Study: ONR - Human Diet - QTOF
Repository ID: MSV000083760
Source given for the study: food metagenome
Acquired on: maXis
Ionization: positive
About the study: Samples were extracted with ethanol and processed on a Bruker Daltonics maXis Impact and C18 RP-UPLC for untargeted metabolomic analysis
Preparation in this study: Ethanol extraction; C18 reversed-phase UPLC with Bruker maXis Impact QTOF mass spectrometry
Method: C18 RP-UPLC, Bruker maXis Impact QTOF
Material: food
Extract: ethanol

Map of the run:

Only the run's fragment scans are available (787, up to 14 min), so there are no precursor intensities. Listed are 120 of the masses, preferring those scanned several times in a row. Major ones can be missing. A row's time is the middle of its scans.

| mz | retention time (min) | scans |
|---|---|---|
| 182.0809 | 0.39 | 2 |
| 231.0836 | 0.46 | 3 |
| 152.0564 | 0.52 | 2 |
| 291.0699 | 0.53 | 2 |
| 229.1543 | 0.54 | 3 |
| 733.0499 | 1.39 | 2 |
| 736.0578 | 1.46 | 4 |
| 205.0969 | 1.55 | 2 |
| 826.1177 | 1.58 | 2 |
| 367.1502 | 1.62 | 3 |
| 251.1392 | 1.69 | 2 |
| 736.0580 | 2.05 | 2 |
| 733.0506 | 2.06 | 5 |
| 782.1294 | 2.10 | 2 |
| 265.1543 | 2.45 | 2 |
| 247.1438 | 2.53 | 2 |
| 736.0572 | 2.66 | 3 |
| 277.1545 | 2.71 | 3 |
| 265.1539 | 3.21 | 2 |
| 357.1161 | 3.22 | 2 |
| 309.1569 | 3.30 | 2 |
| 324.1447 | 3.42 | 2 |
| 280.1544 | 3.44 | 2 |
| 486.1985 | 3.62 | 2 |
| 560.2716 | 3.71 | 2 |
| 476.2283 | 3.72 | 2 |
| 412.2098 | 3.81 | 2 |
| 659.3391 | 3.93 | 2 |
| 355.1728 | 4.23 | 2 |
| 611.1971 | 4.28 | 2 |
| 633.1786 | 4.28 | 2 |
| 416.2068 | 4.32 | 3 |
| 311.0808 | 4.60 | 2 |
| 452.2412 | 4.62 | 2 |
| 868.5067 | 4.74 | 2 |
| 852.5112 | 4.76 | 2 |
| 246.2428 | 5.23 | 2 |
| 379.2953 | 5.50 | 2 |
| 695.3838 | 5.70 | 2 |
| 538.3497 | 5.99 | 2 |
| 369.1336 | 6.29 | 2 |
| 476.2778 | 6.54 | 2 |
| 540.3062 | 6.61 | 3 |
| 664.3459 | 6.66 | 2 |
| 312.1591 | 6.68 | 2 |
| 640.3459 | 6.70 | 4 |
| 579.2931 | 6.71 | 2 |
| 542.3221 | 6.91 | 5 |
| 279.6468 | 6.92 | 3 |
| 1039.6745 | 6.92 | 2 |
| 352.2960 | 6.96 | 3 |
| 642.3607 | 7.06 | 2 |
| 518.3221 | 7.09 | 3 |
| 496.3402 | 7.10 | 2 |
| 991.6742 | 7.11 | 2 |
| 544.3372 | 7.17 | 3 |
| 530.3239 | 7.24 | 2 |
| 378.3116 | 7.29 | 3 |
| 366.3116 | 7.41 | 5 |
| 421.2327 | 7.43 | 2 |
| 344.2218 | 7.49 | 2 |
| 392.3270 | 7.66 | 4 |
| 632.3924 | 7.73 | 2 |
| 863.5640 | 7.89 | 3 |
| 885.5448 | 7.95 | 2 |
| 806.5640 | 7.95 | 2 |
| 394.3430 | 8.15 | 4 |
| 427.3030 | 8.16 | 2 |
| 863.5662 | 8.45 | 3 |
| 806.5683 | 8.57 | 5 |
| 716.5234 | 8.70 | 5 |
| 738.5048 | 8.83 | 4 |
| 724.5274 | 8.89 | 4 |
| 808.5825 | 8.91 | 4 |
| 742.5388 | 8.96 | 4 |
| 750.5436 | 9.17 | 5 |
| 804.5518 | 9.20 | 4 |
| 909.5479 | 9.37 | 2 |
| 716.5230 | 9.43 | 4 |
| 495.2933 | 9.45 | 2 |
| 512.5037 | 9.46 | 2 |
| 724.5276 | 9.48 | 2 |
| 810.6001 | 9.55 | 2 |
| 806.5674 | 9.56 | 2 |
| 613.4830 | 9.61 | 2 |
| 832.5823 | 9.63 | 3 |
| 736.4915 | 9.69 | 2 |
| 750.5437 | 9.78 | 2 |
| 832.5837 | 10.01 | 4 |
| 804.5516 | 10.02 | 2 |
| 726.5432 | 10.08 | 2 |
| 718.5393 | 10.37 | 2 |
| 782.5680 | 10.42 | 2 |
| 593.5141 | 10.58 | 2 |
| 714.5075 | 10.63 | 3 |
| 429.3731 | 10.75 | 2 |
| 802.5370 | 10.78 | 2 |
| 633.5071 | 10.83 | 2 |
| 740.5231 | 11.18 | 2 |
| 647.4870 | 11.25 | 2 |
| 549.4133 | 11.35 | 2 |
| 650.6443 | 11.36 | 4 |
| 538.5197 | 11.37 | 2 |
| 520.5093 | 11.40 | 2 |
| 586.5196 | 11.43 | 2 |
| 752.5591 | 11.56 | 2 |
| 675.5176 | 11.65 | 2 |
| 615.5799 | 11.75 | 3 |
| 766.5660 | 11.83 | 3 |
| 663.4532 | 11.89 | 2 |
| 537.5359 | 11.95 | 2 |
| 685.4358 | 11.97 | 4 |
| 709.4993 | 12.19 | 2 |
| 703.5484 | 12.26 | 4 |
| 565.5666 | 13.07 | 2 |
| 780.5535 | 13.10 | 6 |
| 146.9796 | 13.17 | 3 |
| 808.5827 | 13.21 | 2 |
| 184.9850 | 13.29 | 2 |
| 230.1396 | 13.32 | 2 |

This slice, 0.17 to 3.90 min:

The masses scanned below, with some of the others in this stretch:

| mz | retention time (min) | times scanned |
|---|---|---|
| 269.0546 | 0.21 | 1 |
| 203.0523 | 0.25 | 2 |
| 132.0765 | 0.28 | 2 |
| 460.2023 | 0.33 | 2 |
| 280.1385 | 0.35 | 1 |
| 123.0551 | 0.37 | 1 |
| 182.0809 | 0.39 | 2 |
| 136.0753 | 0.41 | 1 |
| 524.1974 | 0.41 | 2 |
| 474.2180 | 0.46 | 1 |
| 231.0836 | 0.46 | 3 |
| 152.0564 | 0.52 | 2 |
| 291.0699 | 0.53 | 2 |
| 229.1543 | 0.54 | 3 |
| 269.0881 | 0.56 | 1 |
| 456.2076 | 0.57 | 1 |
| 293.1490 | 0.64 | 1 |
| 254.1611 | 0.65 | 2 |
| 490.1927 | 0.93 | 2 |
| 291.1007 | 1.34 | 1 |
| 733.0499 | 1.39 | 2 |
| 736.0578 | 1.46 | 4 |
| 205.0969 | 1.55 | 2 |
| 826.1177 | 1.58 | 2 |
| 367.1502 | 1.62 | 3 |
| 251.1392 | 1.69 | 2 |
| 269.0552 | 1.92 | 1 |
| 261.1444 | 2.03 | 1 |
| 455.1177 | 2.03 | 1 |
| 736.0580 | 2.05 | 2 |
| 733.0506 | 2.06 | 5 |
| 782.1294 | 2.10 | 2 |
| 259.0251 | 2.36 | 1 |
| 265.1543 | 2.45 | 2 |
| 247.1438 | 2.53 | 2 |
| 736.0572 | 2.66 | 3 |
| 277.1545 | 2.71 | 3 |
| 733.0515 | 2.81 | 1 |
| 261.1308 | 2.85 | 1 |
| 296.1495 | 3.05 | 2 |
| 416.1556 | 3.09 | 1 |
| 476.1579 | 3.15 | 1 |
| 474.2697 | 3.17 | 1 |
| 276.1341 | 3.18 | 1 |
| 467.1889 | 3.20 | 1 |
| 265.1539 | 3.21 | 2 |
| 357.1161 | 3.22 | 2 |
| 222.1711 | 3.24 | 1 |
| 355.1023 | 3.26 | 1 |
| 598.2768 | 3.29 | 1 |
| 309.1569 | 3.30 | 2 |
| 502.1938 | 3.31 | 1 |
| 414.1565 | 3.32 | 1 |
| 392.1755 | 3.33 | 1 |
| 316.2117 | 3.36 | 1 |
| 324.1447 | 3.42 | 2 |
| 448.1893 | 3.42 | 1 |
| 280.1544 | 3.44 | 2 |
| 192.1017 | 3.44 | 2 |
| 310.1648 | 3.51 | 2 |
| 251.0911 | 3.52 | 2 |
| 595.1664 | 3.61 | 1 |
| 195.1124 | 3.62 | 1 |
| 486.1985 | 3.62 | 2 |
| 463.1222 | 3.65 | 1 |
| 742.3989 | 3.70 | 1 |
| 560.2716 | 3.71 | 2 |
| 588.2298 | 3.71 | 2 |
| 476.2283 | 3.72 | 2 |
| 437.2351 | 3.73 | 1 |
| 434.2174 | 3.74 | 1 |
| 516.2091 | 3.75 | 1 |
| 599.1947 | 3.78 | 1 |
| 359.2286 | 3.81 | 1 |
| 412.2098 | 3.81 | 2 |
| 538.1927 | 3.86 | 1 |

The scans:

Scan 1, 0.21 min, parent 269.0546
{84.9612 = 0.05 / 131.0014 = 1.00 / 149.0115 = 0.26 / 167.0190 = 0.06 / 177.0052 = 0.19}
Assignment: Likely metal adduct ion.

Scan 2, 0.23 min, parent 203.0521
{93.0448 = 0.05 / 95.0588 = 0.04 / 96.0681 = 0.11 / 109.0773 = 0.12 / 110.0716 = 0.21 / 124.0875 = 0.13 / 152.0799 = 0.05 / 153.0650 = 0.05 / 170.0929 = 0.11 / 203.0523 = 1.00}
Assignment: Best ion formula, uncertain: C6H12NaO6+. This scan alone may not settle the call.

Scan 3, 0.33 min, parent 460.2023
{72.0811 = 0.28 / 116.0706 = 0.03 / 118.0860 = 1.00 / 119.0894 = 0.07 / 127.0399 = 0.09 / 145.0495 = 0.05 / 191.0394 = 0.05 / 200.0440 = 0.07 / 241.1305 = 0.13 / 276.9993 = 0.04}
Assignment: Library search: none. No formula scored well. Small ions: 145.0495 C6H9O4+, 118.0860 C5H12NO2+, 72.0811 C4H10N+.

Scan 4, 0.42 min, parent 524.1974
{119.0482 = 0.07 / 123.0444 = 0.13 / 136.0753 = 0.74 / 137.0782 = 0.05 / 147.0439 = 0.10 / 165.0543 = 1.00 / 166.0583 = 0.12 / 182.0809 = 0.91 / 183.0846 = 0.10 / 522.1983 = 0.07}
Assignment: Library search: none. No formula scored well. Small ions: 136.0753 C8H10NO+, 123.0444 C7H7O2+.

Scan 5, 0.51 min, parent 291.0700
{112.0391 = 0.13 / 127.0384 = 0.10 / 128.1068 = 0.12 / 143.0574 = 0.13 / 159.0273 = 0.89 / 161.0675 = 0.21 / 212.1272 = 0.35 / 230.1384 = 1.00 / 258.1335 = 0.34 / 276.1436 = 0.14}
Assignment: Composition C10H12N4NaO5+; not identified further. Much of the strong signal is not assigned to this ion.

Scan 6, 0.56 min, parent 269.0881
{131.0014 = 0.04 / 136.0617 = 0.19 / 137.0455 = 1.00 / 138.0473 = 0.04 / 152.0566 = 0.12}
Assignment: Likely Inosine, O=c1nc[nH]c2c1ncn2C1OC(CO)C(O)C1O (C10H12N4O5, [M+H]+). Class: Purine nucleosides.
Peak assignments: 137.0455: C5H5N4O+ loss of C5H8O4
Ranked candidates for C10H12N4O5 [M+H]+: Inosine, O=c1nc[nH]c2c1ncn2C1OC(CO)C(O)C1O: 89% | other: 11%

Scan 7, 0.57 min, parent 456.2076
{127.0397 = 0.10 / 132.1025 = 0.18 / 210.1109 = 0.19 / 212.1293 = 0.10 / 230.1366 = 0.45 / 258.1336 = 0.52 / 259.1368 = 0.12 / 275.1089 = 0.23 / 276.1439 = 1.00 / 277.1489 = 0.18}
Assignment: Ion C18H34NO12+, likely [M+H]+ of C18H33NO12; structure open. This scan alone may not settle the call.
Peak assignments: 276.1439: C12H22NO6+ loss of C6H12O6 | 258.1336: C12H20NO5+ loss of C6H14O7 | 132.1025: C6H14NO2+ | 127.0397: C6H7O3+

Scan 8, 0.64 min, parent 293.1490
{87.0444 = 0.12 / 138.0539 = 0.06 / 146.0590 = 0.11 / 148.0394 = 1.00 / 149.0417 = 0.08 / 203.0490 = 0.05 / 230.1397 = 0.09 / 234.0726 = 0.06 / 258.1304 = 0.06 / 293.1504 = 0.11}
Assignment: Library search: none. Tentative formulas, best first: C15H21N2O4+, score 0.26. Small ions: 87.0444 C4H7O2+.

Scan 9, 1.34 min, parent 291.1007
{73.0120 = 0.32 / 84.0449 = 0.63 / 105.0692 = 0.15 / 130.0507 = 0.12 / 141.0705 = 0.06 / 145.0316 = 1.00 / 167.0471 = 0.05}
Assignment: Likely Glutamyl-S-allylcysteine, C=CCSCC(NC(=O)CCC(N)C(=O)O)C(=O)O (C11H18N2O5S, [M+H]+). Class: Carboxylic acids and derivatives.
Peak assignments: 145.0316: C6H9O2S+ loss of C5H10N2O3 | 141.0705: C11H9+ | 105.0692: C8H9+ loss of C3H10N2O5S | 84.0449: C4H6NO+
Ranked candidates for C11H18N2O5S [M+H]+: Glutamyl-S-allylcysteine, C=CCSCC(NC(=O)CCC(N)C(=O)O)C(=O)O: 81% | other: 19%

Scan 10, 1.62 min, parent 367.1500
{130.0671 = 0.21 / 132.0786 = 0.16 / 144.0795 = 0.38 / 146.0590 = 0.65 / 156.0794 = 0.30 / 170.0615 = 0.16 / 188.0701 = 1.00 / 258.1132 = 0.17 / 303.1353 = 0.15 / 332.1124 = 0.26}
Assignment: [M+H]+ of C17H22N2O7; probably 1-beta-D-Glucopyranosyl-L-tryptophan, NC(Cc1cn(C2OC(CO)C(O)C(O)C2O)c2ccccc12)C(=O)O or a near isomer. This scan alone may not settle the call.
Peak assignments: 332.1124: C17H18NO6+ loss of H2O + NH3 | 258.1132: C15H16NO3+ loss of C2H7NO4 | 188.0701: C11H10NO2+ loss of C6H13NO5 | 146.0590: C9H8NO+

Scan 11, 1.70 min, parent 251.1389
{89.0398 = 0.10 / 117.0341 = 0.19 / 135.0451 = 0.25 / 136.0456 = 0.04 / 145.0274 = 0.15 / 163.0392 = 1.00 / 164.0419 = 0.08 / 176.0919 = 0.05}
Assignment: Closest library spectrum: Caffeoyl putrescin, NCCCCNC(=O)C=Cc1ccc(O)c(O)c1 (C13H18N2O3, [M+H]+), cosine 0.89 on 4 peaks; too weak to name it. Tentative formulas, best first: C13H19N2O3+, score 0.17.

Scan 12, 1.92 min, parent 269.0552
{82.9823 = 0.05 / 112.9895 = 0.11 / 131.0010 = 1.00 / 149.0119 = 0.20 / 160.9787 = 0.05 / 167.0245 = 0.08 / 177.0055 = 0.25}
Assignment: Likely metal adduct ion.

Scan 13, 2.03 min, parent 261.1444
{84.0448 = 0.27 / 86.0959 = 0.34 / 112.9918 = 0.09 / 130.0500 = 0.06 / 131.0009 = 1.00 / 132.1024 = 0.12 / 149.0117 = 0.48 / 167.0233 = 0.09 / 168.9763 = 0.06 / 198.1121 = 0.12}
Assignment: Composition C11H21N2O5+; not identified further. Much of the strong signal is not assigned to this ion.

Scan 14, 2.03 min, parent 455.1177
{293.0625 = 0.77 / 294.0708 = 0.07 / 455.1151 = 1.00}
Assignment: Ion C18H24NaO12+, likely [M+Na]+ of C18H24O12; structure open.
Peak assignments: 455.1151: C18H24NaO12+ precursor | 293.0625: C12H14NaO7+ loss of C6H10O5
Ranked candidates for C18H24O12 [M+Na]+: Griselinoside, COC(=O)C1=COC(OC2OC(CO)C(O)C(O)C2O)C2C(C(=O)OC)CC(=O)C12: 31% | Asperulosidic acid, CC(=O)OCC1=CC(O)C2C(C(=O)O)=COC(OC3OC(CO)C(O)C(O)C3O)C12: 6% | other: 63%

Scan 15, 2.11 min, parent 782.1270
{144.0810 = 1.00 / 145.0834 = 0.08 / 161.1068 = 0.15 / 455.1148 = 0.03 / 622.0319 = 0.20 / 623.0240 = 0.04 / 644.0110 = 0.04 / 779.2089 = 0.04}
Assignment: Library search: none. No formula scored well. Small ions: 161.1068 C10H13N2+, 144.0810 C10H10N+.

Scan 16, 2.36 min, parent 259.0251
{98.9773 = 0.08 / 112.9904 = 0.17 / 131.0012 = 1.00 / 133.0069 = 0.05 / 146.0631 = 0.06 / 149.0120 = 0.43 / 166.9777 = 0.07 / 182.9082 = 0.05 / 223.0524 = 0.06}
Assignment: Likely metal adduct ion.

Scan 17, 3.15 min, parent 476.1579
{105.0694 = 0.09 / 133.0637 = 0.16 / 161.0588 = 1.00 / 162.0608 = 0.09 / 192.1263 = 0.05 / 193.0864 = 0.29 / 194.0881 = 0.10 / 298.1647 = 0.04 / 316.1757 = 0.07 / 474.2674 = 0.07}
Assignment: Best ion formula, uncertain: C20H30NO10S+.
Peak assignments: 316.1757: C15H26NO6+ loss of C5H4O4S | 193.0864: C11H13O3+ | 161.0588: C10H9O2+ | 133.0637: C9H9O+ | 105.0694: C8H9+

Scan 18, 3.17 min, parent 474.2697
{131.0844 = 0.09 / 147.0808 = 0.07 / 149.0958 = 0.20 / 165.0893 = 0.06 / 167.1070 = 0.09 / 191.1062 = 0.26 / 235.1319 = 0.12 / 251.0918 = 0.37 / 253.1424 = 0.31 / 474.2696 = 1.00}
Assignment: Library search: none. No formula scored well. Small ions: 167.1070 C10H15O2+, 149.0958 C10H13O+.

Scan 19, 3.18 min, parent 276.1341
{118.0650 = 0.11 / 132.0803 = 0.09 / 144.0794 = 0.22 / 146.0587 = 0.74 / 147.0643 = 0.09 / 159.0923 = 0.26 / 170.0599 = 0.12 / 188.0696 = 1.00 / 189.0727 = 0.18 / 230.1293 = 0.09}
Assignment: [M+H]+ of C14H17N3O3; probably Alanyl-tryptophan, CC(N)C(=O)NC(Cc1c[nH]c2ccccc12)C(=O)O or a near isomer. Class: Carboxylic acids and derivatives.
Peak assignments: 230.1293: C13H16N3O+ loss of CH2O2 | 188.0696: C11H10NO2+ loss of C3H8N2O | 170.0599: C11H8NO+ loss of C3H10N2O2 | 159.0923: C10H11N2+ loss of C4H7NO3 | 132.0803: C9H10N+ loss of C5H8N2O3 | 118.0650: C8H8N+ loss of C6H10N2O3

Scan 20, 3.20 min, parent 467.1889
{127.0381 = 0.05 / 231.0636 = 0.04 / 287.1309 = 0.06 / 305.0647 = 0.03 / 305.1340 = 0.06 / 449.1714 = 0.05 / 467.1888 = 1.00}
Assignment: Best ion formula, uncertain: C21H32NaO10+.

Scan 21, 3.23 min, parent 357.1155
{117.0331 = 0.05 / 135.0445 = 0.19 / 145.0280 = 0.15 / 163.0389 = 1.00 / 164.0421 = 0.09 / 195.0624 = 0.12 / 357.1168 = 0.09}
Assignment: Ion C14H22NaO9+, likely [M+Na]+ of C14H22O9; structure open. This scan alone may not settle the call.
Peak assignments: 357.1168: C14H22NaO9+ precursor | 195.0624: C8H12NaO4+ loss of C6H10O5 | 163.0389: C9H7O3+ | 145.0280: C9H5O2+ | 135.0445: C8H7O2+ | 117.0331: C8H5O+

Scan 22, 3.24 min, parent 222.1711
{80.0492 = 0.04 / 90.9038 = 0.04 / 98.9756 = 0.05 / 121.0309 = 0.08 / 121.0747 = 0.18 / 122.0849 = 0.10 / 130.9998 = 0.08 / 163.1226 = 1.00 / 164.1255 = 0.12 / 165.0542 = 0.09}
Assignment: Ion C11H20N5+, likely [M+H]+ of C11H19N5; structure open. This scan alone may not settle the call.
Peak assignments: 163.1226: C10H15N2+ loss of CH5N3

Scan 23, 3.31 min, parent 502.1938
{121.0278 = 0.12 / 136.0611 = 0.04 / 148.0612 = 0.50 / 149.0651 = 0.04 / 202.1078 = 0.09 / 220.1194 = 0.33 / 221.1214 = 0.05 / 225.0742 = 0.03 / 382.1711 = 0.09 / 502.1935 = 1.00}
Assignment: Best ion formula, uncertain: C23H28N5O8+.
Peak assignments: 502.1935: C23H28N5O8+ precursor | 382.1711: C16H24N5O6+ loss of C7H4O2 | 220.1194: C10H14N5O+ | 121.0278: C7H5O2+

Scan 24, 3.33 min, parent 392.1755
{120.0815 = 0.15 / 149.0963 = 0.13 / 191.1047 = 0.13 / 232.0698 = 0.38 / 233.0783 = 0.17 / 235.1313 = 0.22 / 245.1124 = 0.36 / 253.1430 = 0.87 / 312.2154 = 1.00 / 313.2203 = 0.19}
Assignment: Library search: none. No formula scored well. Small ions: 149.0963 C10H13O+.

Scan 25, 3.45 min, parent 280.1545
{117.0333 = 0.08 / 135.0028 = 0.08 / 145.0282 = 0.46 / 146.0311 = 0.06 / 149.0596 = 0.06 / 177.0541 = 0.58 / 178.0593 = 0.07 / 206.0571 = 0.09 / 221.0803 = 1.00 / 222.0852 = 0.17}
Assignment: Likely Feruloylcholine, COc1cc(C=CC(=O)OCC[N+](C)(C)C)ccc1O (C15H22NO4, [M]+).
Peak assignments: 221.0803: C12H13O4+ loss of C3H9N | 177.0541: C10H9O3+ feruloyl acylium | 149.0596: C9H9O2+ loss of C6H13NO2 | 145.0282: C9H5O2+ | 117.0333: C8H5O+ loss of C7H17NO3
Ranked candidates for C15H22NO4 [M]+: Feruloylcholine, COc1cc(C=CC(=O)OCC[N+](C)(C)C)ccc1O: 77% | COc1ccc(C=CC(=O)OCC[N+](C)(C)C)cc1O: 5% | other: 18%

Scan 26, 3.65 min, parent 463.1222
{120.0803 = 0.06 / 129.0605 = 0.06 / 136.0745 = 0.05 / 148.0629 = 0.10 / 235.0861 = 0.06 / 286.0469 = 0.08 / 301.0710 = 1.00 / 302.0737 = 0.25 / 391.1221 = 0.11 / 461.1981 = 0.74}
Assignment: Composition C22H23O11+; not identified further.

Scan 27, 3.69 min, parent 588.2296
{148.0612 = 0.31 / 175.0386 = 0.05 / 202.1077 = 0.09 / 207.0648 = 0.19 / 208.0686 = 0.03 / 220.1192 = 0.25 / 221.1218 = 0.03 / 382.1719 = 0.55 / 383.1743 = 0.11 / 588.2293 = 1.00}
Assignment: Best ion formula, uncertain: C27H34N5O10+.
Peak assignments: 588.2293: C27H34N5O10+ precursor | 382.1719: C16H24N5O6+ | 220.1192: C10H14N5O+ | 207.0648: C11H11O4+ | 175.0386: C10H7O3+
Ranked candidates for C27H33N5O10 [M+H]+: COc1cc(C=CC(=O)OCC2OC(OCC(C)=CCNc3ncnc4nc[nH]c34)C(O)C(O)C2O)cc(OC)c1O (in silico): 10% | other: 90%

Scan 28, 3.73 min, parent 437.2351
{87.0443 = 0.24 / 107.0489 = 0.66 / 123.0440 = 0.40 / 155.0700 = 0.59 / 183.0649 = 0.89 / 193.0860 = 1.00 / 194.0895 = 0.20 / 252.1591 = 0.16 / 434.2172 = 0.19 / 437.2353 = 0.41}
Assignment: [M+Na]+ of C18H38O10; a weak lead is Nonaethylene glycol, OCCOCCOCCOCCOCCOCCOCCOCCOCCO or something close to it. Another ion of the same compound would help confirm this.
Peak assignments: 437.2353: C18H38NaO10+ precursor | 193.0860: C11H13O3+ | 183.0649: C9H11O4+ | 155.0700: C8H11O3+ | 123.0440: C7H7O2+ | 107.0489: C7H7O+ | 87.0443: C4H7O2+

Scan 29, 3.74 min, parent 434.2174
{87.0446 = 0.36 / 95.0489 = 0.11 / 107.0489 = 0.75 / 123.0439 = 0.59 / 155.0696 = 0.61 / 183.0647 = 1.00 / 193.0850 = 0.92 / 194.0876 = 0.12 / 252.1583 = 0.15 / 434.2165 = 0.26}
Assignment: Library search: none. No formula scored well. Small ions: 123.0439 C7H7O2+, 107.0489 C7H7O+, 95.0489 C6H7O+.

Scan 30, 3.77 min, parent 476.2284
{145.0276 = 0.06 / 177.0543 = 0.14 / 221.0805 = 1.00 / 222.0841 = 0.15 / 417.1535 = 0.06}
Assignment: Best ion formula, uncertain: C25H34NO8+.
Peak assignments: 417.1535: C22H25O8+ loss of C3H9N | 221.0805: C12H13O4+ | 177.0543: C10H9O3+ | 145.0276: C9H5O2+

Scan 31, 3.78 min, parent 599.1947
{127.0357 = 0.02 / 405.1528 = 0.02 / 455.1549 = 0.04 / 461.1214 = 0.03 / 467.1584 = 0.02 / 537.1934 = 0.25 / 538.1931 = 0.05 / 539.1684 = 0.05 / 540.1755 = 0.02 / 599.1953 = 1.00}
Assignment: Ion C25H36NaO15+, likely [M+Na]+ of C25H36O15; structure open. This scan alone may not settle the call.
Peak assignments: 599.1953: C25H36NaO15+ precursor | 537.1934: C24H34NaO12+ loss of CH2O3 | 455.1549: C21H27O11+ loss of C4H9NaO4 | 127.0357: C4H8NaO3+
Ranked candidates for C25H36O15 [M+Na]+: CC(O)(CC(=O)O)CC(=O)OCC1OC(OCCc2ccc(O)cc2)C(OC2OCC(O)(CO)C2O)C(O)C1O: 15% | other: 85%

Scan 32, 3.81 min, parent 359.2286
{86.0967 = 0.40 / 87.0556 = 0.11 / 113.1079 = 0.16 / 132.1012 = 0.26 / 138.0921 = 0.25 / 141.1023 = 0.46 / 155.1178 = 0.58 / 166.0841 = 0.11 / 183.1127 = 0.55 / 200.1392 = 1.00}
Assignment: Ion C16H31N4O5+, likely [M+H]+ of C16H30N4O5; structure open. Class: Polypeptides.
Peak assignments: 200.1392: C9H18N3O2+ loss of C7H13NO3 | 183.1127: C9H15N2O2+ loss of C7H16N2O3 | 155.1178: C8H15N2O+ | 141.1023: C7H13N2O+ | 138.0921: C8H12NO+ | 132.1012: C6H14NO2+ | 113.1079: C6H13N2+ | 87.0556: C3H7N2O+ | 86.0967: C5H12N+

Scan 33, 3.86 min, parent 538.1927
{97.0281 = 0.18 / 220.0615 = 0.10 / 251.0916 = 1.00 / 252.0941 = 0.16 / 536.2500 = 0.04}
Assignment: Composition C25H32NO12+; not identified further. This scan alone may not settle the call.
Peak assignments: 251.0916: C13H15O5+ | 97.0281: C5H5O2+

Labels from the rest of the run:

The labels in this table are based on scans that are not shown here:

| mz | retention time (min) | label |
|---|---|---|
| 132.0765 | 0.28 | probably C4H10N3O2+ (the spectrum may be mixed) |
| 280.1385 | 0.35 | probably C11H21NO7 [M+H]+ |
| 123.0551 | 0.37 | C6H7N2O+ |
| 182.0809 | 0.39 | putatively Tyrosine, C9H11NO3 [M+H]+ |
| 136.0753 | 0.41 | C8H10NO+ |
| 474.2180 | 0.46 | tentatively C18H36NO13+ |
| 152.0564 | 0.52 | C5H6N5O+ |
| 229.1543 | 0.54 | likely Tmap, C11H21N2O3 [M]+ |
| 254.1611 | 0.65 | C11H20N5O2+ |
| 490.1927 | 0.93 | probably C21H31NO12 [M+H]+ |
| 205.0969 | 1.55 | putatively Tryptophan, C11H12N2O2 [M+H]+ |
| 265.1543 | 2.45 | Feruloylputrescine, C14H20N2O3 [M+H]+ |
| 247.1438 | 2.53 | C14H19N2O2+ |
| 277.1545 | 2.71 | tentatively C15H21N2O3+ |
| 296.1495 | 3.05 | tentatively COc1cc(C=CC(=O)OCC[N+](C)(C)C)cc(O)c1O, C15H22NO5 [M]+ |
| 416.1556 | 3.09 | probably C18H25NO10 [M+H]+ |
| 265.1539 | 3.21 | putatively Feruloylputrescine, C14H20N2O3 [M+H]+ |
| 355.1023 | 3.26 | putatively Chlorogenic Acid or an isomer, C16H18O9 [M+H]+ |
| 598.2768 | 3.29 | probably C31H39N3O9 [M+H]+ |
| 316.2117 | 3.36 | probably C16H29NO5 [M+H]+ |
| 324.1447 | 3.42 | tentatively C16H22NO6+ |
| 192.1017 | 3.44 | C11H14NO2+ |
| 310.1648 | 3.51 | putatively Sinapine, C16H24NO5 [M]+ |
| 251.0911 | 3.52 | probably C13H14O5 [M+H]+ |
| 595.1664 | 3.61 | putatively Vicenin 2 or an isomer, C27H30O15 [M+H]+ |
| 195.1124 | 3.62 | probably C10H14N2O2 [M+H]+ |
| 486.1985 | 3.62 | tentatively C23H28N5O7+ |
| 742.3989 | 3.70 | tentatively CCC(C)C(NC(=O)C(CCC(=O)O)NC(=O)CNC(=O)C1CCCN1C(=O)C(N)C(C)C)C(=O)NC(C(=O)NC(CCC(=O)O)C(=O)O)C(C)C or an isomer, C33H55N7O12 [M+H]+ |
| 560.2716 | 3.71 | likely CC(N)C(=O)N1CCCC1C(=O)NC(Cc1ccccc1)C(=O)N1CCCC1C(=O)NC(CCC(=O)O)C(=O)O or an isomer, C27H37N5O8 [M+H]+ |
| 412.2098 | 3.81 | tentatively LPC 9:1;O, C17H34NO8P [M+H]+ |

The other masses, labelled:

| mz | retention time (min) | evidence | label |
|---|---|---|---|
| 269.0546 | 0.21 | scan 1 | probably a metal adduct ion |
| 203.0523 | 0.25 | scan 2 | tentatively C6H12NaO6+ |
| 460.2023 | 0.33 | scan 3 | unknown |
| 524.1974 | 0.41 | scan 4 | unknown |
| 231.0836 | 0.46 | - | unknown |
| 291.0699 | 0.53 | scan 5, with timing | probably [M+Na]+ of the molecule that gives 269.0881 (likely Inosine) |
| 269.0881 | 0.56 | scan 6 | likely Inosine, C10H12N4O5 [M+H]+ |
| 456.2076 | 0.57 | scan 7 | probably C18H33NO12 [M+H]+ |
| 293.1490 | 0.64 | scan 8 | unknown |
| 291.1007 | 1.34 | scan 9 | likely Glutamyl-S-allylcysteine, C11H18N2O5S [M+H]+ |
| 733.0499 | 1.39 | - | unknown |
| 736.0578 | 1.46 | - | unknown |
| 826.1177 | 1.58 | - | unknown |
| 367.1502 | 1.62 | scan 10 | likely 1-beta-D-Glucopyranosyl-L-tryptophan or an isomer, C17H22N2O7 [M+H]+ |
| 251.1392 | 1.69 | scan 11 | unknown |
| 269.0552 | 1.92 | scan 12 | probably a metal adduct ion |
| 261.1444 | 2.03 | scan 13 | probably C11H21N2O5+ (the spectrum may be mixed) |
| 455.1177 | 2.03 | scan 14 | probably C18H24O12 [M+Na]+ |
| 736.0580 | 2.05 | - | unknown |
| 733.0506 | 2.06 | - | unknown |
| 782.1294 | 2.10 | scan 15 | unknown |
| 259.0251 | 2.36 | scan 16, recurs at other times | probably a metal adduct ion (perhaps background, or a peak's tail) |
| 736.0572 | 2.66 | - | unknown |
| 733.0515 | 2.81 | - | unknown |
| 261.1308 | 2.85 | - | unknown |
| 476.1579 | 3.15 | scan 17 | tentatively C20H30NO10S+ |
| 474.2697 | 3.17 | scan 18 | unknown |
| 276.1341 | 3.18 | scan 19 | likely Alanyl-tryptophan or an isomer, C14H17N3O3 [M+H]+ |
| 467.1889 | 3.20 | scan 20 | tentatively C21H32NaO10+ |
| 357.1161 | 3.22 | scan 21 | probably C14H22O9 [M+Na]+ |
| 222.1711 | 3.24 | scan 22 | probably C11H19N5 [M+H]+ |
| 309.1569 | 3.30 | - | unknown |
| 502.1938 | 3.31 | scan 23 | tentatively C23H28N5O8+ |
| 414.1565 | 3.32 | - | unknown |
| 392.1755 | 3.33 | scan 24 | unknown |
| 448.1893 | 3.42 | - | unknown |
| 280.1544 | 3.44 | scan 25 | likely Feruloylcholine, C15H22NO4 [M]+ |
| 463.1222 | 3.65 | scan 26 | probably C22H23O11+ |
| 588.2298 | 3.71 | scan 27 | tentatively C27H34N5O10+ |
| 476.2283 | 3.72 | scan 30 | tentatively C25H34NO8+ |
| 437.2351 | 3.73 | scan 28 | tentatively Nonaethylene glycol or an isomer, C18H38O10 [M+Na]+, usually a lab contaminant |
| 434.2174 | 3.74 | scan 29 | unknown |
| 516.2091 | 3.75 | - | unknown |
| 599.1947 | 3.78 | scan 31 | probably C25H36O15 [M+Na]+ |
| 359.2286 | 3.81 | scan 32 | probably C16H30N4O5 [M+H]+ |
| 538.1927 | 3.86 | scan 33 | probably C25H32NO12+ |

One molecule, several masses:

- At 0.56 min, 2 masses probably come from one molecule, likely Inosine (C10H12N4O5): 269.0881 [M+H]+ and 291.0699 [M+Na]+.